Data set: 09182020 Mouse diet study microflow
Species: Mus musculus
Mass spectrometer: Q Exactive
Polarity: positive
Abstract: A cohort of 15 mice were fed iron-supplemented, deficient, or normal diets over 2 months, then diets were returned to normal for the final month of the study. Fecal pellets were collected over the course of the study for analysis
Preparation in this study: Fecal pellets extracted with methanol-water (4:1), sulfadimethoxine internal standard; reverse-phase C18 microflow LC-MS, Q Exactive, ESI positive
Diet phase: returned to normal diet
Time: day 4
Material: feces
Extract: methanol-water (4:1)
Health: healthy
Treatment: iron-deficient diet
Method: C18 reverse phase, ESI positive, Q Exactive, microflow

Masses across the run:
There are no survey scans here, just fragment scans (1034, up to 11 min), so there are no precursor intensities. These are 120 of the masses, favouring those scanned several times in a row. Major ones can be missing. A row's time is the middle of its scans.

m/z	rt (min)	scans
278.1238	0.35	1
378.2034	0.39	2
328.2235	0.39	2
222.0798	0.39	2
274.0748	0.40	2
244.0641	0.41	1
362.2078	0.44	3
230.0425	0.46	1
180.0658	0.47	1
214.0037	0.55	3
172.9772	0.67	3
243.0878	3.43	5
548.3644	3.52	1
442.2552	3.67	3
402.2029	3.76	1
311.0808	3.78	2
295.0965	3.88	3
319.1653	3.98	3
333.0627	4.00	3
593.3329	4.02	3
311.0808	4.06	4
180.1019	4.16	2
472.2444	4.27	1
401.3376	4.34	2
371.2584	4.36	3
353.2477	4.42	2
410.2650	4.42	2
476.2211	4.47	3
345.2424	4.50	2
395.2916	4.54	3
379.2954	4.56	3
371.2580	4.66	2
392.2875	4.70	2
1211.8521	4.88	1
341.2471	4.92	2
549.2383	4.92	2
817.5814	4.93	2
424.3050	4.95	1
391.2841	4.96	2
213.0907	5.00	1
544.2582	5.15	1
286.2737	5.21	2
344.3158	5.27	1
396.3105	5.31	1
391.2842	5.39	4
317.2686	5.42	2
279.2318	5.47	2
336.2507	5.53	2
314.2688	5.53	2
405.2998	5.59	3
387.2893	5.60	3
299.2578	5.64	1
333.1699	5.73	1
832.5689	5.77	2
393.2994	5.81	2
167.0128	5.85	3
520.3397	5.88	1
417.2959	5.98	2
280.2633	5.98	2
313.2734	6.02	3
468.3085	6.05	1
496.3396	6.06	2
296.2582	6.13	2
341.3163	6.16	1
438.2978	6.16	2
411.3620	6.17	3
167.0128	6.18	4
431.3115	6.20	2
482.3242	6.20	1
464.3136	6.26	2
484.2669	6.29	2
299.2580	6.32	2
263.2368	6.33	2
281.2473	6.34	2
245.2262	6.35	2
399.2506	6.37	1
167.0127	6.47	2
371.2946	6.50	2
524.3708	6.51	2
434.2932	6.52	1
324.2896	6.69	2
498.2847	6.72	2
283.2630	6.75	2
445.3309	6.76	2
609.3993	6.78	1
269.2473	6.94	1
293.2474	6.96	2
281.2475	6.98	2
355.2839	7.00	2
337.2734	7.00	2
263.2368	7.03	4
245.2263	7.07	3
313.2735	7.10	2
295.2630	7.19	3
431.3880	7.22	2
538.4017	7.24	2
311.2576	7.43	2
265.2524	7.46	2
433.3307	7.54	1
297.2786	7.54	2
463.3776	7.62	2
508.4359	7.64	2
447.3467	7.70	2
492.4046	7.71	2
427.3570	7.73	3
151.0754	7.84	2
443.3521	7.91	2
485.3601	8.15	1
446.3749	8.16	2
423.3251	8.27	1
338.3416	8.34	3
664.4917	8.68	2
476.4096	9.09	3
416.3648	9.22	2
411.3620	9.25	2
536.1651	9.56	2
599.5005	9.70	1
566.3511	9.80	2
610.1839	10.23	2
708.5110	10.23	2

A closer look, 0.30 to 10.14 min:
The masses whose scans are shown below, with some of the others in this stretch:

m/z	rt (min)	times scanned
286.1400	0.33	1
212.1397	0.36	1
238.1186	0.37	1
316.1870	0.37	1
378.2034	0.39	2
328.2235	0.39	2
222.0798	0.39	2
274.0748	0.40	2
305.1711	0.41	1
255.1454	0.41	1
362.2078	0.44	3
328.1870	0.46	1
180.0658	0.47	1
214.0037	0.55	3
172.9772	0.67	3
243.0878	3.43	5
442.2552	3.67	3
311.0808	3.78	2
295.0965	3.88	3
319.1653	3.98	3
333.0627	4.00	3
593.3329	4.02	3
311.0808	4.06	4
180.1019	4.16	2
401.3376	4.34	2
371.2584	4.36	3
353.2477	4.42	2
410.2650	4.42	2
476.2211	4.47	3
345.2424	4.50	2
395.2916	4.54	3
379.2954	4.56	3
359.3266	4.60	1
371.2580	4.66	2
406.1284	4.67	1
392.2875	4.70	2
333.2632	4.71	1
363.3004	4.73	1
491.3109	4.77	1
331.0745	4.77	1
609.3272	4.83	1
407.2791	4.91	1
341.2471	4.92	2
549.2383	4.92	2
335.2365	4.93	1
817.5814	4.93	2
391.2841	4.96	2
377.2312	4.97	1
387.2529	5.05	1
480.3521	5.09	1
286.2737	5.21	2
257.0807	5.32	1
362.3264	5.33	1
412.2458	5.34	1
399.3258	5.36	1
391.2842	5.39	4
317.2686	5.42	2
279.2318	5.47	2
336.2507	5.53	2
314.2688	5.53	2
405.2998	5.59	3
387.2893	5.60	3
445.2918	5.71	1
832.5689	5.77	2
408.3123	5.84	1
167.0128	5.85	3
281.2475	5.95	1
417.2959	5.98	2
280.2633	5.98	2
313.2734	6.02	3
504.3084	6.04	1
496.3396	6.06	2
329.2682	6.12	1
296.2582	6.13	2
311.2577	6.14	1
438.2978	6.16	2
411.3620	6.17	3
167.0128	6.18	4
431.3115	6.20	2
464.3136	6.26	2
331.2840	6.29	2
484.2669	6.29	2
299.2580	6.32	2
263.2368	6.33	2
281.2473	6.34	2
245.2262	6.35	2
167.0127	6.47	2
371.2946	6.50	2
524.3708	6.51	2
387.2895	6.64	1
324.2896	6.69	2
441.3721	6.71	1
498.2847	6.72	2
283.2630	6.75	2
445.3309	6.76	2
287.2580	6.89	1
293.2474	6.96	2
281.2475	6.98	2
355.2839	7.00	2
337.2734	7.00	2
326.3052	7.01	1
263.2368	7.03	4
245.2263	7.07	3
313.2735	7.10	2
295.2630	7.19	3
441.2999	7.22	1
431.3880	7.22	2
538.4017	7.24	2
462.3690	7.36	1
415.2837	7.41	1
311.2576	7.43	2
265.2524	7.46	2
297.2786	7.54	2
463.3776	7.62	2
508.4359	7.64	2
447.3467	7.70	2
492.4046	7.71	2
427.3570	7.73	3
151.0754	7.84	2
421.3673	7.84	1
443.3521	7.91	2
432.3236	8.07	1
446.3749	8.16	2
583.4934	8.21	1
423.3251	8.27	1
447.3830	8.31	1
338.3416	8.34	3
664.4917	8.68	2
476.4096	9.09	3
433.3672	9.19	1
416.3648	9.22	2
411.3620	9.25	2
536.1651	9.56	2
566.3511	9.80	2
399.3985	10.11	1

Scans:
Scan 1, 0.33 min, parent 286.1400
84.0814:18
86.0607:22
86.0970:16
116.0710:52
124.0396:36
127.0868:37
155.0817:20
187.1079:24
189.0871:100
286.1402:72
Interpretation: Ion C12H20N3O5+, likely [M+H]+ of C12H19N3O5; structure open. Estimated probability 0.97.
Peak formulas, by exact mass:
  84.0814 C5H10N+
  86.0607 C4H8NO+
  86.0970 C5H12N+
  116.0710 C5H10NO2+
  124.0396 C6H6NO2+
  127.0868 C6H11N2O+
  155.0817 C7H11N2O2+
  187.1079 C8H15N2O3+ (C4H5NO2 lost)
  189.0871 C7H13N2O4+ (C5H7NO lost)
  286.1402 C12H20N3O5+ precursor
Possible structures for C12H19N3O5 [M+H]+ (probability):
  Glycyl-prolyl-hydroxyproline, NCC(=O)N1CCCC1C(=O)N1CC(O)CC1C(=O)O (8%)
  O=C(NCC(=O)N1CCCC1C(=O)O)C1CC(O)CN1 (in silico) (7%)
  O=C(NCC(=O)N1CC(O)CC1C(=O)O)C1CCCN1 (in silico) (5%)
  none of these (80%)

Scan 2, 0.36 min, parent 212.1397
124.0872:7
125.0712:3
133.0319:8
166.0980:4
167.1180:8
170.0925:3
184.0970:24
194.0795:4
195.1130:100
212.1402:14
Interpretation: Ion formula C10H18N3O2+; adduct and structure open. Estimated probability 0.98.
Peak formulas, by exact mass:
  124.0872 C6H10N3+ (C4H8O2 lost)
  167.1180 C9H15N2O+ (CH3NO lost)
  195.1130 C10H15N2O2+ (NH3 lost)
  212.1402 C10H18N3O2+ precursor

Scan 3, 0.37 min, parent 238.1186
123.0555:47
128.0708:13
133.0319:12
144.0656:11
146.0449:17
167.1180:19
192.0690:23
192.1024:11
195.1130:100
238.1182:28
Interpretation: Ion formula C11H16N3O3+; adduct and structure open. This ion alone may not settle the call. Estimated probability 0.93.
Peak formulas, by exact mass:
  123.0555 C6H7N2O+
  128.0708 C6H10NO2+
  144.0656 C6H10NO3+ (C5H6N2 lost)
  167.1180 C9H15N2O+ (C2HNO2 lost)
  195.1130 C10H15N2O2+ (HNCO lost)
  238.1182 C11H16N3O3+ precursor

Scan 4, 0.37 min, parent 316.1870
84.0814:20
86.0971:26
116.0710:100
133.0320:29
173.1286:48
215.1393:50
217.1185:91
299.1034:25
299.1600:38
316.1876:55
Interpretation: Ion C14H26N3O5+, likely [M+H]+ of C14H25N3O5; structure open. Estimated probability 0.81.
Peak formulas, by exact mass:
  84.0814 C5H10N+
  86.0971 C5H12N+
  116.0710 C5H10NO2+
  173.1286 C8H17N2O2+
  215.1393 C10H19N2O3+
  217.1185 C9H17N2O4+ (C5H9NO lost)
  299.1600 C14H23N2O5+ (NH3 lost)
  316.1876 C14H26N3O5+ precursor
Possible structures for C14H25N3O5 [M+H]+ (probability):
  Thr-Val-Pro, CC(C)C(NC(=O)C(N)C(C)O)C(=O)N1CCCC1C(=O)O (12%)
  none of these (88%)

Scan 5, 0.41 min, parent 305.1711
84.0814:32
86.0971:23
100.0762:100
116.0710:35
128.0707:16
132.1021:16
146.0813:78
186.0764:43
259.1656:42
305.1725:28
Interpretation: Ion C13H25N2O6+, likely [M+H]+ of C13H24N2O6; structure open. Estimated probability 0.94.
Peak formulas, by exact mass:
  84.0814 C5H10N+
  86.0971 C5H12N+
  100.0762 C5H10NO+
  116.0710 C5H10NO2+
  128.0707 C6H10NO2+
  132.1021 C6H14NO2+
  146.0813 C6H12NO3+
  186.0764 C8H12NO4+
  259.1656 C12H23N2O4+ (CH2O2 lost)
  305.1725 C13H25N2O6+ precursor
Possible structures for C13H24N2O6 [M+H]+ (probability):
  CCC(C)C(NC(=O)C(NC(C)C(=O)O)C(C)O)C(=O)O (in silico) (5%)
  CCC(C)C(NC(=O)C(C)NC(C(=O)O)C(C)O)C(=O)O (in silico) (5%)
  none of these (90%)

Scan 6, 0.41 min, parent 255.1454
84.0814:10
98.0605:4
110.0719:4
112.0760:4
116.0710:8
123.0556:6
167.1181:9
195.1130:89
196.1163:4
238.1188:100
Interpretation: Ion C11H19N4O3+, likely [M+H]+ of C11H18N4O3; structure open. Estimated probability 0.75.
Peak formulas, by exact mass:
  84.0814 C5H10N+
  98.0605 C5H8NO+
  110.0719 C5H8N3+
  116.0710 C5H10NO2+
  123.0556 C6H7N2O+
  167.1181 C9H15N2O+ (C2H4N2O2 lost)
  195.1130 C10H15N2O2+ (CH4N2O lost)
  238.1188 C11H16N3O3+ (NH3 lost)
Possible structures for C11H18N4O3 [M+H]+ (probability):
  NC(=O)NCCCC1NC(=O)C2CCCN2C1=O (in silico) (22%)
  none of these (78%)

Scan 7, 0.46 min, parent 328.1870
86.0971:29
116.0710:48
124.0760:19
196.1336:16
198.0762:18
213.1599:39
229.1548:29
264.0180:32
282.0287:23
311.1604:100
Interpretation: Best formula C15H25N3O5 as [M+H]+; not identified further.
Peak formulas, by exact mass:
  86.0971 C5H12N+
  116.0710 C5H10NO2+
  124.0760 C7H10NO+
  196.1336 C11H18NO2+
  198.0762 C9H12NO4+
  213.1599 C11H21N2O2+
  229.1548 C11H21N2O3+ (C4H5NO2 lost)
  311.1604 C15H23N2O5+ (NH3 lost)

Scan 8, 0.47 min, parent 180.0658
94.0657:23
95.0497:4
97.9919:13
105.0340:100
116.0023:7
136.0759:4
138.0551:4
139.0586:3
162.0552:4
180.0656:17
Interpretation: Ion formula C9H10NO3+; adduct and structure open. Estimated probability 1.00.
Peak formulas, by exact mass:
  94.0657 C6H8N+ (C3H2O3 lost)
  95.0497 C6H7O+ (C3H3NO2 lost)
  105.0340 C7H5O+ (C2H5NO2 lost)
  136.0759 C8H10NO+ (CO2 lost)
  162.0552 C9H8NO2+ (H2O lost)
  180.0656 C9H10NO3+ precursor

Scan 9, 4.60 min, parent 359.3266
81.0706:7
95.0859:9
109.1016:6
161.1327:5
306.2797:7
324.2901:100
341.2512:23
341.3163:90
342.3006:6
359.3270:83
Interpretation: Ion C20H43N2O3+, likely [M+H]+ of C20H42N2O3; structure open. Estimated probability 0.86.
Peak formulas, by exact mass:
  81.0706 C6H9+
  95.0859 C7H11+
  109.1016 C8H13+
  161.1327 C12H17+
  306.2797 C20H36NO+ (2 H2O + NH3 lost)
  324.2901 C20H38NO2+ (H2O + NH3 lost)
  341.3163 C20H41N2O2+ (H2O lost)
  342.3006 C20H40NO3+ (NH3 lost)
  359.3270 C20H43N2O3+ precursor
Possible structures for C20H42N2O3 [M+H]+ (probability):
  NCCCCNC(=O)CCCCCCCCC(O)CCCCCCO (in silico) (8%)
  NCCCCNC(=O)CCCCCCCC(O)CCCCCCCO (in silico) (7%)
  none of these (85%)

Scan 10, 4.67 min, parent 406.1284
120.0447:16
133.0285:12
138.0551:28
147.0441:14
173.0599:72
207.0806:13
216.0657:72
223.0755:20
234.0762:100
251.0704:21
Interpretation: Ion C23H20NO6+, likely [M+H]+ of C23H19NO6; structure open. Estimated probability 0.87.
Peak formulas, by exact mass:
  120.0447 C7H6NO+
  133.0285 C8H5O2+
  138.0551 C7H8NO2+
  147.0441 C9H7O2+
  173.0599 C11H9O2+
  207.0806 C15H11O+
  216.0657 C12H10NO3+
  223.0755 C15H11O2+
  234.0762 C12H12NO4+
  251.0704 C16H11O3+

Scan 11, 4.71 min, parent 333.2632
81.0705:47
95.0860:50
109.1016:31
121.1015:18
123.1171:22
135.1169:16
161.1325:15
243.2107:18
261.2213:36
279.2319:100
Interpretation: Ion C18H37O5+, likely [M+H]+ of C18H36O5; structure open. Estimated probability 1.00. Likely class: Fatty Acyls.
Peak formulas, by exact mass:
  81.0705 C6H9+
  95.0860 C7H11+
  109.1016 C8H13+
  123.1171 C9H15+
  135.1169 C10H15+
  161.1325 C12H17+
  243.2107 C18H27+
  261.2213 C18H29O+
  279.2319 C18H31O2+ (3 H2O lost)

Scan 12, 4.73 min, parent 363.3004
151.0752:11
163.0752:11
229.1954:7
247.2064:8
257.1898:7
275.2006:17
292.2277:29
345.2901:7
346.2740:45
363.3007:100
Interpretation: Ion formula C22H39N2O2+; adduct and structure open. Estimated probability 0.97.
Peak formulas, by exact mass:
  151.0752 C9H11O2+
  163.0752 C10H11O2+
  229.1954 C17H25+
  247.2064 C17H27O+
  275.2006 C18H27O2+ (C4H12N2 lost)
  292.2277 C18H30NO2+ (C4H9N lost)
  345.2901 C22H37N2O+ (H2O lost)
  346.2740 C22H36NO2+ (NH3 lost)
  363.3007 C22H39N2O2+ precursor

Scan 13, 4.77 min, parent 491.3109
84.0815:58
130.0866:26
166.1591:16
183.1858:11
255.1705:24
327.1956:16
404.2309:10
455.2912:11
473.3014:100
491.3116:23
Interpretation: Tentative composition C27H43N2O6+. Estimated probability 0.77.
Peak formulas, by exact mass:
  84.0815 C5H10N+
  130.0866 C6H12NO2+
  166.1591 C11H20N+
  183.1858 C11H23N2+
  255.1705 C13H23N2O3+
  327.1956 C21H27O3+
  404.2309 C22H32N2O5+•
  455.2912 C27H39N2O4+ (2 H2O lost)
  473.3014 C27H41N2O5+ (H2O lost)
  491.3116 C27H43N2O6+ precursor

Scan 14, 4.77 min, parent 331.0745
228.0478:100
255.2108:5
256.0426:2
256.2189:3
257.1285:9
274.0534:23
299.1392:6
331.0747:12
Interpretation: Tentative composition C16H15N2O4S+. Estimated probability 0.70.
Peak formulas, by exact mass:
  228.0478 C13H10NOS+
  274.0534 C14H12NO3S+ (C2H3NO lost)
  331.0747 C16H15N2O4S+ precursor
Possible structures for C16H14N2O4S [M+H]+ (probability):
  CC(C(=O)NCC(=O)O)c1ccc2oc(-c3cccs3)nc2c1 (in silico) (12%)
  none of these (88%)

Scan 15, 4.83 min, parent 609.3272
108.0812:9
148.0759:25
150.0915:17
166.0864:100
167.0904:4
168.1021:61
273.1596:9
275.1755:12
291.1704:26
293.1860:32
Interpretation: Ion formula C33H45N4O7+; adduct and structure open. Estimated probability 0.96. Likely class: Tetrapyrroles and derivatives.
Peak formulas, by exact mass:
  108.0812 C7H10N+
  148.0759 C9H10NO+
  150.0915 C9H12NO+
  166.0864 C9H12NO2+
  168.1021 C9H14NO2+
  273.1596 C16H21N2O2+
  275.1755 C16H23N2O2+
  291.1704 C16H23N2O3+
  293.1860 C16H25N2O3+

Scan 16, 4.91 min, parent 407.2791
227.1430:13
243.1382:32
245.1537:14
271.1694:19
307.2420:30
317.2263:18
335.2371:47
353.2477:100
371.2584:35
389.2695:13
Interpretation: Level 2: 3-alpha-7-beta-12-keto | C24H38O5 | [M+H]+ | CC(CCC(=O)O)C1CCC2C3C(O)CC4CC(O)CCC4(C)C3CC(=O)C12C.
Peak formulas, by exact mass:
  245.1537 C16H21O2+
  307.2420 C23H31+
  317.2263 C24H29+
  335.2371 C24H31O+
  353.2477 C24H33O2+ (3 H2O lost)
  371.2584 C24H35O3+ (2 H2O lost)
  389.2695 C24H37O4+ (H2O lost)

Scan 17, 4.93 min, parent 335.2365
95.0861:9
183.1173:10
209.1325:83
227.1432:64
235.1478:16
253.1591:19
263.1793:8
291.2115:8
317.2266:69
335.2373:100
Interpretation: Tentative composition C24H31O+. Estimated probability 0.85.
Peak formulas, by exact mass:
  95.0861 C7H11+
  183.1173 C14H15+
  209.1325 C16H17+
  227.1432 C16H19O+
  235.1478 C18H19+
  253.1591 C18H21O+ (C6H10 lost)
  263.1793 C20H23+ (C4H8O lost)
  291.2115 C22H27+ (C2H4O lost)
  317.2266 C24H29+ (H2O lost)
  335.2373 C24H31O+ precursor

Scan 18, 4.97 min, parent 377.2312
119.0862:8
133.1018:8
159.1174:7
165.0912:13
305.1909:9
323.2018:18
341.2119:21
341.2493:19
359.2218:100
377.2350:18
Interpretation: Tentative composition C22H33O5+. Estimated probability 0.75.
Peak formulas, by exact mass:
  119.0862 C9H11+
  133.1018 C10H13+
  159.1174 C12H15+
  165.0912 C10H13O2+
  305.1909 C22H25O+
  323.2018 C22H27O2+ (3 H2O lost)
  341.2119 C22H29O3+ (2 H2O lost)
  359.2218 C22H31O4+ (H2O lost)
  377.2350 C22H33O5+ precursor

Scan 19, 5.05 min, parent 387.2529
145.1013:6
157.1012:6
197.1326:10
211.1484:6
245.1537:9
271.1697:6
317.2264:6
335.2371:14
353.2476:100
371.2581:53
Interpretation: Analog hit: 1beta-Hydroxycholic acid | CC(CCC(=O)O)C1CCC2C3C(O)CC4CC(O)CC(O)C4(C)C3CC(O)C12C | [M+H-2H2O]+ | delta -2.0157 | -H2. That gives C24H35O4+. Treat the relationship as a lead only.
Peak formulas, by exact mass:
  145.1013 C11H13+
  157.1012 C12H13+
  197.1326 C15H17+
  211.1484 C16H19+
  245.1537 C16H21O2+
  271.1697 C18H23O2+

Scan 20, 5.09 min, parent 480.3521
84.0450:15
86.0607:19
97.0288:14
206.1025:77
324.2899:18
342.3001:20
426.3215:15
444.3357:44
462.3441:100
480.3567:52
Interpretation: Ion C24H50NO8+, likely [M+H]+ of C24H49NO8; structure open. Estimated probability 0.97.
Peak formulas, by exact mass:
  84.0450 C4H6NO+
  86.0607 C4H8NO+
  97.0288 C5H5O2+
  206.1025 C8H16NO5+
  342.3001 C20H40NO3+
  426.3215 C24H44NO5+ (3 H2O lost)
  462.3441 C24H48NO7+ (H2O lost)
  480.3567 C24H50NO8+ precursor

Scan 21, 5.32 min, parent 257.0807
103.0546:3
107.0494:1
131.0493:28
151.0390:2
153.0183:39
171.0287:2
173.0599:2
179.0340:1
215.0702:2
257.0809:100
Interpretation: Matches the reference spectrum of Pinocembrin. Formula C15H12O4, ion [M+H]+, structure O=C1CC(c2ccccc2)Oc2cc(O)cc(O)c21.
Peak formulas, by exact mass:
  103.0546 C8H7+
  107.0494 C7H7O+
  131.0493 C9H7O+
  151.0390 C8H7O3+
  153.0183 C7H5O4+
  173.0599 C11H9O2+ (C4H4O2 lost)
  179.0340 C9H7O4+ (*C1CC(=O)c2c(O)cc(O)cc2O1)
  215.0702 C13H11O3+ (C2H2O lost)
  257.0809 C15H13O4+ precursor

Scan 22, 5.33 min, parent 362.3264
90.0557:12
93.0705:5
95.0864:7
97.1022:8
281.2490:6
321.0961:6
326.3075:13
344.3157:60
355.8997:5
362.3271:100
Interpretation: Ion C20H44NO4+, likely [M+H]+ of C20H43NO4; structure open. Estimated probability 0.93.
Peak formulas, by exact mass:
  90.0557 C3H8NO2+
  93.0705 C7H9+
  95.0864 C7H11+
  97.1022 C7H13+
  281.2490 C18H33O2+
  344.3157 C20H42NO3+ (H2O lost)
  362.3271 C20H44NO4+ precursor

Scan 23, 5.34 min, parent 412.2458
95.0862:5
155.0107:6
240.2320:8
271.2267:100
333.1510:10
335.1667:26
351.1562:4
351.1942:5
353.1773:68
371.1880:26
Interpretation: Lipid: LPE 13:0 (C18H38NO7P, [M+H]+).
Peak formulas, by exact mass:
  95.0862 C7H11+
  155.0107 C3H8O5P+
  240.2320 C15H30NO+
  271.2267 C16H31O3+
  351.1942 C16H32O6P+ (C2H7NO lost)

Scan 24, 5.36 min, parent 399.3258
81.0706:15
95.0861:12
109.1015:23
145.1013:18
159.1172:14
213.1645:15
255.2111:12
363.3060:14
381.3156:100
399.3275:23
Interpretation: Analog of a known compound (CC(C)CCCC(C)C1CCC2C3CC4OC45CC(O)CCC5(C)C3CCC12C); mass difference -4.0313, -H4. Likely C27H42O2, observed as [M+H]+. Reads as four fewer hydrogens (two more double bonds or rings). Treat the relationship as a lead only.
Peak formulas, by exact mass:
  81.0706 C6H9+
  95.0861 C7H11+
  109.1015 C8H13+
  145.1013 C11H13+
  159.1172 C12H15+
  213.1645 C16H21+
  255.2111 C19H27+
  363.3060 C27H39+ (2 H2O lost)
  381.3156 C27H41O+ (H2O lost)
  399.3275 C27H43O2+ precursor

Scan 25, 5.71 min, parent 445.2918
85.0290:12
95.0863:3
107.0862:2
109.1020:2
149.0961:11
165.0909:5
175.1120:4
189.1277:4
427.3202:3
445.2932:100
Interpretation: Likely Cholic Acid, Methyl Ester, COC(=O)CCC(C)C1CCC2C3C(O)CC4CC(O)CCC4(C)C3CC(O)C12C or a close isomer (C25H42O5, [M+Na]+). This ion alone may not settle the call. Estimated probability 0.74.
Peak formulas, by exact mass:
  85.0290 C4H5O2+
  95.0863 C7H11+
  107.0862 C8H11+
  109.1020 C8H13+
  149.0961 C10H13O+
  165.0909 C10H13O2+
  175.1120 C12H15O+
  189.1277 C13H17O+
  445.2932 C25H42NaO5+ precursor

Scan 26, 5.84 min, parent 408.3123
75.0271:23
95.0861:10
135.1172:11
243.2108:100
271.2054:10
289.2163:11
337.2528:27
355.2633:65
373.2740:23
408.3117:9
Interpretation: Ion formula C24H42NO4+; adduct and structure open. Estimated probability 0.98.
Peak formulas, by exact mass:
  95.0861 C7H11+
  135.1172 C10H15+
  243.2108 C18H27+
  289.2163 C19H29O2+
  337.2528 C24H33O+
  355.2633 C24H35O2+ (2 H2O + NH3 lost)
  373.2740 C24H37O3+ (H2O + NH3 lost)
  408.3117 C24H42NO4+ precursor
Possible structures for C24H38O4 [M+NH4]+ (probability):
  3alpha,12beta-Dihydroxy-5beta-chol-9(11)-en-24-oic Acid, CC(CCC(=O)O)C1CCC2C3CCC4CC(O)CCC4(C)C3=CC(O)C12C (6%)
  7alpha-hydroxy-3-oxo-5beta-cholan-24-oate, CC(CCC(=O)O)C1CCC2C3C(O)CC4CC(=O)CCC4(C)C3CCC12C (5%)
  none of these (89%)

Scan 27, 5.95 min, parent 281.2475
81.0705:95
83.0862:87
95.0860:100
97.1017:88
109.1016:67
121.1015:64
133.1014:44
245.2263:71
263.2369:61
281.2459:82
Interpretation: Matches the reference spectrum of FA 18:2: C18H32O2, ion [M+H]+.
Peak formulas, by exact mass:
  81.0705 C6H9+
  83.0862 C6H11+
  95.0860 C7H11+
  97.1017 C7H13+
  109.1016 C8H13+
  133.1014 C10H13+
  245.2263 C18H29+ (2 H2O lost)
  263.2369 C18H31O+ (H2O lost)
  281.2459 C18H33O2+ precursor

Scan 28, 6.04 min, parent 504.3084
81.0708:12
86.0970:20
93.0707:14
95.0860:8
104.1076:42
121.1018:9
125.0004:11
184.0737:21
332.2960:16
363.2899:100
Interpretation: Ion formula C25H47NO7P+; adduct and structure open. Estimated probability 1.00. Likely class: Glycerophospholipids.
Peak formulas, by exact mass:
  81.0708 C6H9+
  86.0970 C5H12N+
  93.0707 C7H9+
  95.0860 C7H11+
  104.1076 C5H14NO+
  125.0004 C2H6O4P+
  184.0737 C5H15NO4P+
  332.2960 C22H38NO+
  363.2899 C23H39O3+

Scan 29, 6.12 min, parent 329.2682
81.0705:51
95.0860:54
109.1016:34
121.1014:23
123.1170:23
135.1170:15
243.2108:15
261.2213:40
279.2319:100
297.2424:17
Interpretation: A weak lead: FA 18:1;O2 methyl ester, C19H36O4, [M+H]+. Estimated probability 0.68.
Peak formulas, by exact mass:
  81.0705 C6H9+
  95.0860 C7H11+
  109.1016 C8H13+
  123.1170 C9H15+
  135.1170 C10H15+
  243.2108 C18H27+
  261.2213 C18H29O+
  279.2319 C18H31O2+
  297.2424 C18H33O3+ (CH4O lost)

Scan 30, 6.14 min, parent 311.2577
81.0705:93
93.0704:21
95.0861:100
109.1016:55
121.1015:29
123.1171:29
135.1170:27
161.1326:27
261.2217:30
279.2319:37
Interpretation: Appears at about the same time as scan 29, and the two masses fit one molecule, C19H36O4, as [M+H]+ there and [M+H-H2O]+ here. So this ion is probably C19H35O3+.
Peak formulas, by exact mass:
  81.0705 C6H9+
  93.0704 C7H9+
  95.0861 C7H11+
  109.1016 C8H13+
  123.1171 C9H15+
  135.1170 C10H15+
  161.1326 C12H17+

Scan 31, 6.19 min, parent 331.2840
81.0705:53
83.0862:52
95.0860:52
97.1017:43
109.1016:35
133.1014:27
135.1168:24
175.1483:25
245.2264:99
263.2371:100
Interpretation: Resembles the [M+H]+ spectrum of Neodihydroprotolichesterinic acid (CC1C(=O)OC(CCCCCCCCCC(C)(C)C)C1C(=O)O, m/z 327.2530); the precursor differs by +H4. So [M+H]+ of C19H38O4. The scaffold is a hypothesis.
Peak formulas, by exact mass:
  81.0705 C6H9+
  83.0862 C6H11+
  95.0860 C7H11+
  97.1017 C7H13+
  109.1016 C8H13+
  133.1014 C10H13+
  135.1168 C10H15+
  175.1483 C13H19+
  245.2264 C18H29+
  263.2371 C18H31O+

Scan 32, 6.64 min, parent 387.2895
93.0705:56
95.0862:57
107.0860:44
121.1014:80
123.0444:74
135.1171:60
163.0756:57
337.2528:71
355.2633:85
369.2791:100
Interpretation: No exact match. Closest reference: Methyl Deoxycholate, COC(=O)CCC(C)C1CCC2C3CCC4CC(O)CCC4(C)C3CC(O)C12C ([M+H-H2O]+ 389.3050), shifted by -2.0157 (-H2). Ion formula C25H39O3+. The scaffold is a hypothesis.
Peak formulas, by exact mass:
  93.0705 C7H9+
  95.0862 C7H11+
  107.0860 C8H11+
  135.1171 C10H15+
  337.2528 C24H33O+
  355.2633 C24H35O2+ (CH4O lost)
  369.2791 C25H37O2+ (H2O lost)

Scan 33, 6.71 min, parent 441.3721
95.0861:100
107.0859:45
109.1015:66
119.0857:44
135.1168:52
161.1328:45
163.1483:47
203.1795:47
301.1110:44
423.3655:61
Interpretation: Ion formula C30H49O2+; adduct and structure open. Estimated probability 1.00.
Peak formulas, by exact mass:
  95.0861 C7H11+
  107.0859 C8H11+
  109.1015 C8H13+
  119.0857 C9H11+
  135.1168 C10H15+
  161.1328 C12H17+
  163.1483 C12H19+
  203.1795 C15H23+

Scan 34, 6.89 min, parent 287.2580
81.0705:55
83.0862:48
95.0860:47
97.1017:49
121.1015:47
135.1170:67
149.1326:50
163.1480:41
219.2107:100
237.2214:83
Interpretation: Ion C17H35O3+, likely [M+H]+ of C17H34O3; structure open. Estimated probability 0.99.
Peak formulas, by exact mass:
  81.0705 C6H9+
  83.0862 C6H11+
  95.0860 C7H11+
  97.1017 C7H13+
  135.1170 C10H15+
  149.1326 C11H17+
  219.2107 C16H27+
  237.2214 C16H29O+

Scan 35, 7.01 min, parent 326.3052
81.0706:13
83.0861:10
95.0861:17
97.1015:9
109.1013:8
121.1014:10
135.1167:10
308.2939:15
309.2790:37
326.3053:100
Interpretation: Ion formula C20H40NO2+; adduct and structure open. Estimated probability 1.00. Likely class: Organonitrogen compounds.
Peak formulas, by exact mass:
  81.0706 C6H9+
  83.0861 C6H11+
  95.0861 C7H11+
  97.1015 C7H13+
  109.1013 C8H13+
  135.1167 C10H15+
  309.2790 C20H37O2+ (NH3 lost)
  326.3053 C20H40NO2+ precursor

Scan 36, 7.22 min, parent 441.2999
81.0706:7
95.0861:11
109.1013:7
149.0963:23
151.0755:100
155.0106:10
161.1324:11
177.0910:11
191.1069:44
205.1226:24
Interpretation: Ion formula C28H41O4+; adduct and structure open. Estimated probability 1.00.
Peak formulas, by exact mass:
  81.0706 C6H9+
  95.0861 C7H11+
  109.1013 C8H13+
  149.0963 C10H13O+
  151.0755 C9H11O2+
  161.1324 C12H17+
  177.0910 C11H13O2+
  191.1069 C12H15O2+
  205.1226 C13H17O2+

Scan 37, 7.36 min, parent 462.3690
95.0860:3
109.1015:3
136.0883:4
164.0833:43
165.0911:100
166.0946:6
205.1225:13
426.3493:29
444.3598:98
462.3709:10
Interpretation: Formula only (level 4): C27H47N3O3, [M+H]+.
Peak formulas, by exact mass:
  164.0833 C10H12O2+•
  165.0911 C10H13O2+
  205.1225 C13H17O2+
  426.3493 C27H44N3O+ (2 H2O lost)
  444.3598 C27H46N3O2+ (H2O lost)
  462.3709 C27H48N3O3+ precursor

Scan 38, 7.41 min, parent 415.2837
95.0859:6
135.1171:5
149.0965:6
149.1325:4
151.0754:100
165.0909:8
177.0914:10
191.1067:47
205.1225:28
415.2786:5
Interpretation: Ion C26H39O4+, likely [M+H]+ of C26H38O4; structure open. Estimated probability 0.91.
Peak formulas, by exact mass:
  95.0859 C7H11+
  135.1171 C10H15+
  149.0965 C10H13O+
  149.1325 C11H17+
  151.0754 C9H11O2+
  165.0909 C10H13O2+
  177.0914 C11H13O2+
  191.1067 C12H15O2+
  205.1225 C13H17O2+
Possible structures for C26H38O4 [M+H]+ (probability):
  COC(=O)CCC(C)=CCCC(C)=CCCC1(C)CCc2cc(O)c(C)c(C)c2O1 (in silico) (15%)
  11'-Carboxy-alpha-tocotrienol, CC(=CCCC1(C)CCc2c(C)c(O)c(C)c(C)c2O1)CCC=C(C)CCC(=O)O (5%)
  COC(=O)CCC(C)=CCCC(C)=CCCC1(C)CCc2cc(OC)cc(C)c2O1 (in silico) (3%)
  none of these (77%)

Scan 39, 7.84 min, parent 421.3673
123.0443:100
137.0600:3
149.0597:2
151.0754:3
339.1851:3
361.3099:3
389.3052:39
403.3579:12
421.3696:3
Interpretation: Ion C27H49O3+, likely [M+H]+ of C27H48O3; structure open. Estimated probability 0.97. Likely class: Fatty Acyls.
Peak formulas, by exact mass:
  123.0443 C7H7O2+
  403.3579 C27H47O2+ (H2O lost)
  421.3696 C27H49O3+ precursor
Possible structures for C27H48O3 [M+H]+ (probability):
  5-(2-hydroxyhenicosyl)benzene-1,3-diol, CCCCCCCCCCCCCCCCCCCC(O)Cc1cc(O)cc(O)c1 (in silico) (13%)
  none of these (87%)

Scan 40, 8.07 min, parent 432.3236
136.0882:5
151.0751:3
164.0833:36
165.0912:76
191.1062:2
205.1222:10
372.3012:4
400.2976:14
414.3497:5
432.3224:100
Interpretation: Neutral losses: CH4O to 400.2976. Ranked ion formulas (unconfirmed): C23H47NO4P+ 0.32. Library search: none.

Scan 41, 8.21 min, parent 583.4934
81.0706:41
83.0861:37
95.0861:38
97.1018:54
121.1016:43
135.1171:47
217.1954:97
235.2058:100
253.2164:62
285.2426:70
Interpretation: Formula only (level 4): C35H66O6, [M+H]+.
Peak formulas, by exact mass:
  81.0706 C6H9+
  83.0861 C6H11+
  95.0861 C7H11+
  97.1018 C7H13+
  135.1171 C10H15+
  217.1954 C16H25+
  235.2058 C16H27O+
  253.2164 C16H29O2+
  285.2426 C17H33O3+

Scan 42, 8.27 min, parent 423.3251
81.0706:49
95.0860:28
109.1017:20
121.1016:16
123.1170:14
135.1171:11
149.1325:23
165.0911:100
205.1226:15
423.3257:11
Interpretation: Ion formula C29H43O2+; adduct and structure open. Estimated probability 1.00.
Peak formulas, by exact mass:
  81.0706 C6H9+
  95.0860 C7H11+
  109.1017 C8H13+
  123.1170 C9H15+
  135.1171 C10H15+
  149.1325 C11H17+
  165.0911 C10H13O2+
  205.1226 C13H17O2+
  423.3257 C29H43O2+ precursor

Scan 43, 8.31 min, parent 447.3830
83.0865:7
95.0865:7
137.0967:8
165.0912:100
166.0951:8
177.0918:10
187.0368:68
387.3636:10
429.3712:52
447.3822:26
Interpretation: Ion formula C29H51O3+; adduct and structure open.

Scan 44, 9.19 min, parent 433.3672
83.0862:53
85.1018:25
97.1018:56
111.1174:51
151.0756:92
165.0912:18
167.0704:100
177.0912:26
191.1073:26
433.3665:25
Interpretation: Ion formula C28H49O3+; adduct and structure open. Estimated probability 1.00.
Peak formulas, by exact mass:
  83.0862 C6H11+
  85.1018 C6H13+
  97.1018 C7H13+
  111.1174 C8H15+
  151.0756 C9H11O2+
  165.0912 C10H13O2+
  167.0704 C9H11O3+
  177.0912 C11H13O2+
  191.1073 C12H15O2+
  433.3665 C28H49O3+ precursor
Possible structures for C28H48O3 [M+H]+ (probability):
  Cc1c(C)c2c(c(O)c1O)CCC(C)(CCCC(C)CCCC(C)CCCC(C)C)O2 (24%)
  CC1=C(C)C2(O)OC(C)(CCCC(C)CCCC(C)CCCC(C)C)CCC2=CC1=O (12%)
  Cc1cc(O)c(CO)c2c1OC(C)(CCCC(C)CCCC(C)CCCC(C)C)CC2 (9%)
  beta-Tocopheryl quinone, CC1=CC(=O)C(C)=C(CCC(C)(O)CCCC(C)CCCC(C)CCCC(C)C)C1=O (4%)
  COc1cc2c(c(C)c1O)OC(C)(CCCC(C)CCCC(C)CCCC(C)C)CC2 (3%)
  none of these (48%)

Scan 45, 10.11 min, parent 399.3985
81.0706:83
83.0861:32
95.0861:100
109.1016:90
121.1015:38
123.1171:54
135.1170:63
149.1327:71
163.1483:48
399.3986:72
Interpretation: Ion formula C29H51+; adduct and structure open. Estimated probability 0.92.
Peak formulas, by exact mass:
  81.0706 C6H9+
  83.0861 C6H11+
  95.0861 C7H11+
  109.1016 C8H13+
  123.1171 C9H15+
  135.1170 C10H15+
  149.1327 C11H17+
  163.1483 C12H19+
  399.3986 C29H51+ precursor

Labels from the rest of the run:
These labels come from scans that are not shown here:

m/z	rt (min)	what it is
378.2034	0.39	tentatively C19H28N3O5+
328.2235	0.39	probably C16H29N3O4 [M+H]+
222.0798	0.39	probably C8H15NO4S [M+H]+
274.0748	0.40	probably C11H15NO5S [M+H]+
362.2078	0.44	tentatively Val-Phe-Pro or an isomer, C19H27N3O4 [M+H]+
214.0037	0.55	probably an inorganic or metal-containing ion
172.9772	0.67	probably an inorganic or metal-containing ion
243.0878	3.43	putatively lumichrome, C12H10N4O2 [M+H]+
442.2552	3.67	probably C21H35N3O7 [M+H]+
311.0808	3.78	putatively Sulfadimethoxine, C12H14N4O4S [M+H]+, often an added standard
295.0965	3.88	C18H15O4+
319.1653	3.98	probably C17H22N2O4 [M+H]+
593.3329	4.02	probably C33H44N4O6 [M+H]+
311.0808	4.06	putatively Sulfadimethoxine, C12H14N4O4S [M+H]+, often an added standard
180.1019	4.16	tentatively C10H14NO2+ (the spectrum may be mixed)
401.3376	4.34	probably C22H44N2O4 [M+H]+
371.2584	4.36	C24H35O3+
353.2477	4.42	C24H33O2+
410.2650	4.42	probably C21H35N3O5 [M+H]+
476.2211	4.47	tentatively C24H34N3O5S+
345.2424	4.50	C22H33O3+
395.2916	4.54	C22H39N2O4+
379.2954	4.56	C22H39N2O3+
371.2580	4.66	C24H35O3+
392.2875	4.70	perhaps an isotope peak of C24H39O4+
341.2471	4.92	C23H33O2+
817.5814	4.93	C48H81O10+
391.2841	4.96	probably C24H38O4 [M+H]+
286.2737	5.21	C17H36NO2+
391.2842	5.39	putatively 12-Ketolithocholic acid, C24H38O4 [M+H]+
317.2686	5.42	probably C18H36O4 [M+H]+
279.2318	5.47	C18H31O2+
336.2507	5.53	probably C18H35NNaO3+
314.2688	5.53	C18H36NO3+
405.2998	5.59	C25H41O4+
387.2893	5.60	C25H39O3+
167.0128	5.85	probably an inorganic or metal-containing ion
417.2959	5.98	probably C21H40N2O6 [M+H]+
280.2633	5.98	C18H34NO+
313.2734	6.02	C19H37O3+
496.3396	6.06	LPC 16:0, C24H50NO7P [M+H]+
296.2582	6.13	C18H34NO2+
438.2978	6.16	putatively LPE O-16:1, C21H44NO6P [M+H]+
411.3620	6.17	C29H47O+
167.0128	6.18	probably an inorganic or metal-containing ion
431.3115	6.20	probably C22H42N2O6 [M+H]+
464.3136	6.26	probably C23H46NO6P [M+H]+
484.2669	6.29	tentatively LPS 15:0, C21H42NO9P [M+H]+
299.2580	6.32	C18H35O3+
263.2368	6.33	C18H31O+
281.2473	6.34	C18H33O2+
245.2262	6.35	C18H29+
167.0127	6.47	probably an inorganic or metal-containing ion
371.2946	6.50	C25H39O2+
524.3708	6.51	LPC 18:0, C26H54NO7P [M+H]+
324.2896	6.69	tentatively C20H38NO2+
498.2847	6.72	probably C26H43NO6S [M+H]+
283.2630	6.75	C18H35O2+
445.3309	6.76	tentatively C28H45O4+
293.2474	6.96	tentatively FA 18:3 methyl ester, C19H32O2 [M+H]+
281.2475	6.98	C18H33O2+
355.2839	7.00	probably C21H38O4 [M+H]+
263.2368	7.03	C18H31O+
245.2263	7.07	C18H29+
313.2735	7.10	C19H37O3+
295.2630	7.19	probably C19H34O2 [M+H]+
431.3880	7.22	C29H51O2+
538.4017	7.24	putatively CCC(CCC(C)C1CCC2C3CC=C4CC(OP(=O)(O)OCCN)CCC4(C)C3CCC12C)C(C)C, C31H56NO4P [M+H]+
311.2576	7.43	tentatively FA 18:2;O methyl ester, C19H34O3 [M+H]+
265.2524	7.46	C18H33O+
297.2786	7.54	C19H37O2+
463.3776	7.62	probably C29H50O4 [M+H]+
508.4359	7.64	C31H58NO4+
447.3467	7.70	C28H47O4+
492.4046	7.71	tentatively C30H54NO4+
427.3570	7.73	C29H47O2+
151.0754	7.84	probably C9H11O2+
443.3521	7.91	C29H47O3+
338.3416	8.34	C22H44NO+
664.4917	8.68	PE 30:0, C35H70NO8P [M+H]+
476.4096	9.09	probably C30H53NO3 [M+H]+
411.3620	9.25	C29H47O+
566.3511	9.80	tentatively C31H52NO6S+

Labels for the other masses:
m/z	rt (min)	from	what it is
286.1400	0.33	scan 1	probably C12H19N3O5 [M+H]+
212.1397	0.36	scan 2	C10H18N3O2+
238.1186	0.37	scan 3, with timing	probably [M+H-NH3]+ of the molecule that gives 255.1454 (C11H18N4O3)
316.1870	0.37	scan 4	probably C14H25N3O5 [M+H]+
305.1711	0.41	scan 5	probably C13H24N2O6 [M+H]+
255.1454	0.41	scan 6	probably C11H18N4O3 [M+H]+
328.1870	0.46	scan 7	probably C15H25N3O5 [M+H]+
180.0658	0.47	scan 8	C9H10NO3+
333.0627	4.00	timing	probably [M+Na]+ of the molecule that gives 311.0808 (putatively Sulfadimethoxine), often an added standard
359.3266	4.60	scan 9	probably C20H42N2O3 [M+H]+
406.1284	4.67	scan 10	probably C23H19NO6 [M+H]+
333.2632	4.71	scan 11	probably C18H36O5 [M+H]+
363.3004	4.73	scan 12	C22H39N2O2+
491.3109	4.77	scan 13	tentatively C27H43N2O6+
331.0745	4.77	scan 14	tentatively C16H15N2O4S+
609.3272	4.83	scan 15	C33H45N4O7+
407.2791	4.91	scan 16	putatively 3-alpha-7-beta-12-keto, C24H38O5 [M+H]+
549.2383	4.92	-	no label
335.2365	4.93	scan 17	tentatively C24H31O+
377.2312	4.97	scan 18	tentatively C22H33O5+
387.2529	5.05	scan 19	C24H35O4+
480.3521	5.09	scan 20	probably C24H49NO8 [M+H]+
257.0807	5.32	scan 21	putatively Pinocembrin, C15H12O4 [M+H]+
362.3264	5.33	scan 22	probably C20H43NO4 [M+H]+
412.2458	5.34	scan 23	LPE 13:0, C18H38NO7P [M+H]+
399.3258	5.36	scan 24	probably C27H42O2 [M+H]+
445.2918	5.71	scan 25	likely Cholic Acid, Methyl Ester or an isomer, C25H42O5 [M+Na]+
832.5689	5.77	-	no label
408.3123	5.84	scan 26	C24H42NO4+
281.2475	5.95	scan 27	putatively FA 18:2, C18H32O2 [M+H]+
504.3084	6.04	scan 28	C25H47NO7P+
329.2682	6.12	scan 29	tentatively FA 18:1;O2 methyl ester, C19H36O4 [M+H]+
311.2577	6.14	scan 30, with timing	probably [M+H-H2O]+ of the molecule that gives 329.2682 (tentatively FA 18:1;O2 methyl ester)
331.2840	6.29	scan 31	probably C19H38O4 [M+H]+
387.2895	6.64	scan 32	C25H39O3+
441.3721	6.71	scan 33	C30H49O2+
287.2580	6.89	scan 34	probably C17H34O3 [M+H]+
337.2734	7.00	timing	probably [M+H-H2O]+ of the molecule that gives 355.2839 (C21H38O4)
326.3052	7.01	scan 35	C20H40NO2+
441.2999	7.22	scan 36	C28H41O4+
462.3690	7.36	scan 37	probably C27H47N3O3 [M+H]+
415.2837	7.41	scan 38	probably C26H38O4 [M+H]+
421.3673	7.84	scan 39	probably C27H48O3 [M+H]+
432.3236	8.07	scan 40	no label
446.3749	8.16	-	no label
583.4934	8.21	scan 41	probably C35H66O6 [M+H]+
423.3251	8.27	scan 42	C29H43O2+
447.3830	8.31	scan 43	probably C29H51O3+
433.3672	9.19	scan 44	C28H49O3+
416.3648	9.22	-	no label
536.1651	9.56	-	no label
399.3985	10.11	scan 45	C29H51+

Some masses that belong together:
- At 0.41 min, 2 masses probably come from one molecule, C11H18N4O3: 255.1454 [M+H]+ and 238.1186 [M+H-NH3]+.
- At 4.06 min, 2 masses probably come from one molecule, putatively Sulfadimethoxine (C12H14N4O4S), often an added standard: 311.0808 [M+H]+ and 333.0627 [M+Na]+.
- At 6.12 min, 2 masses probably come from one molecule, tentatively FA 18:1;O2 methyl ester (C19H36O4): 329.2682 [M+H]+ and 311.2577 [M+H-H2O]+.
- At 7.00 min, 2 masses probably come from one molecule, C21H38O4: 355.2839 [M+H]+ and 337.2734 [M+H-H2O]+.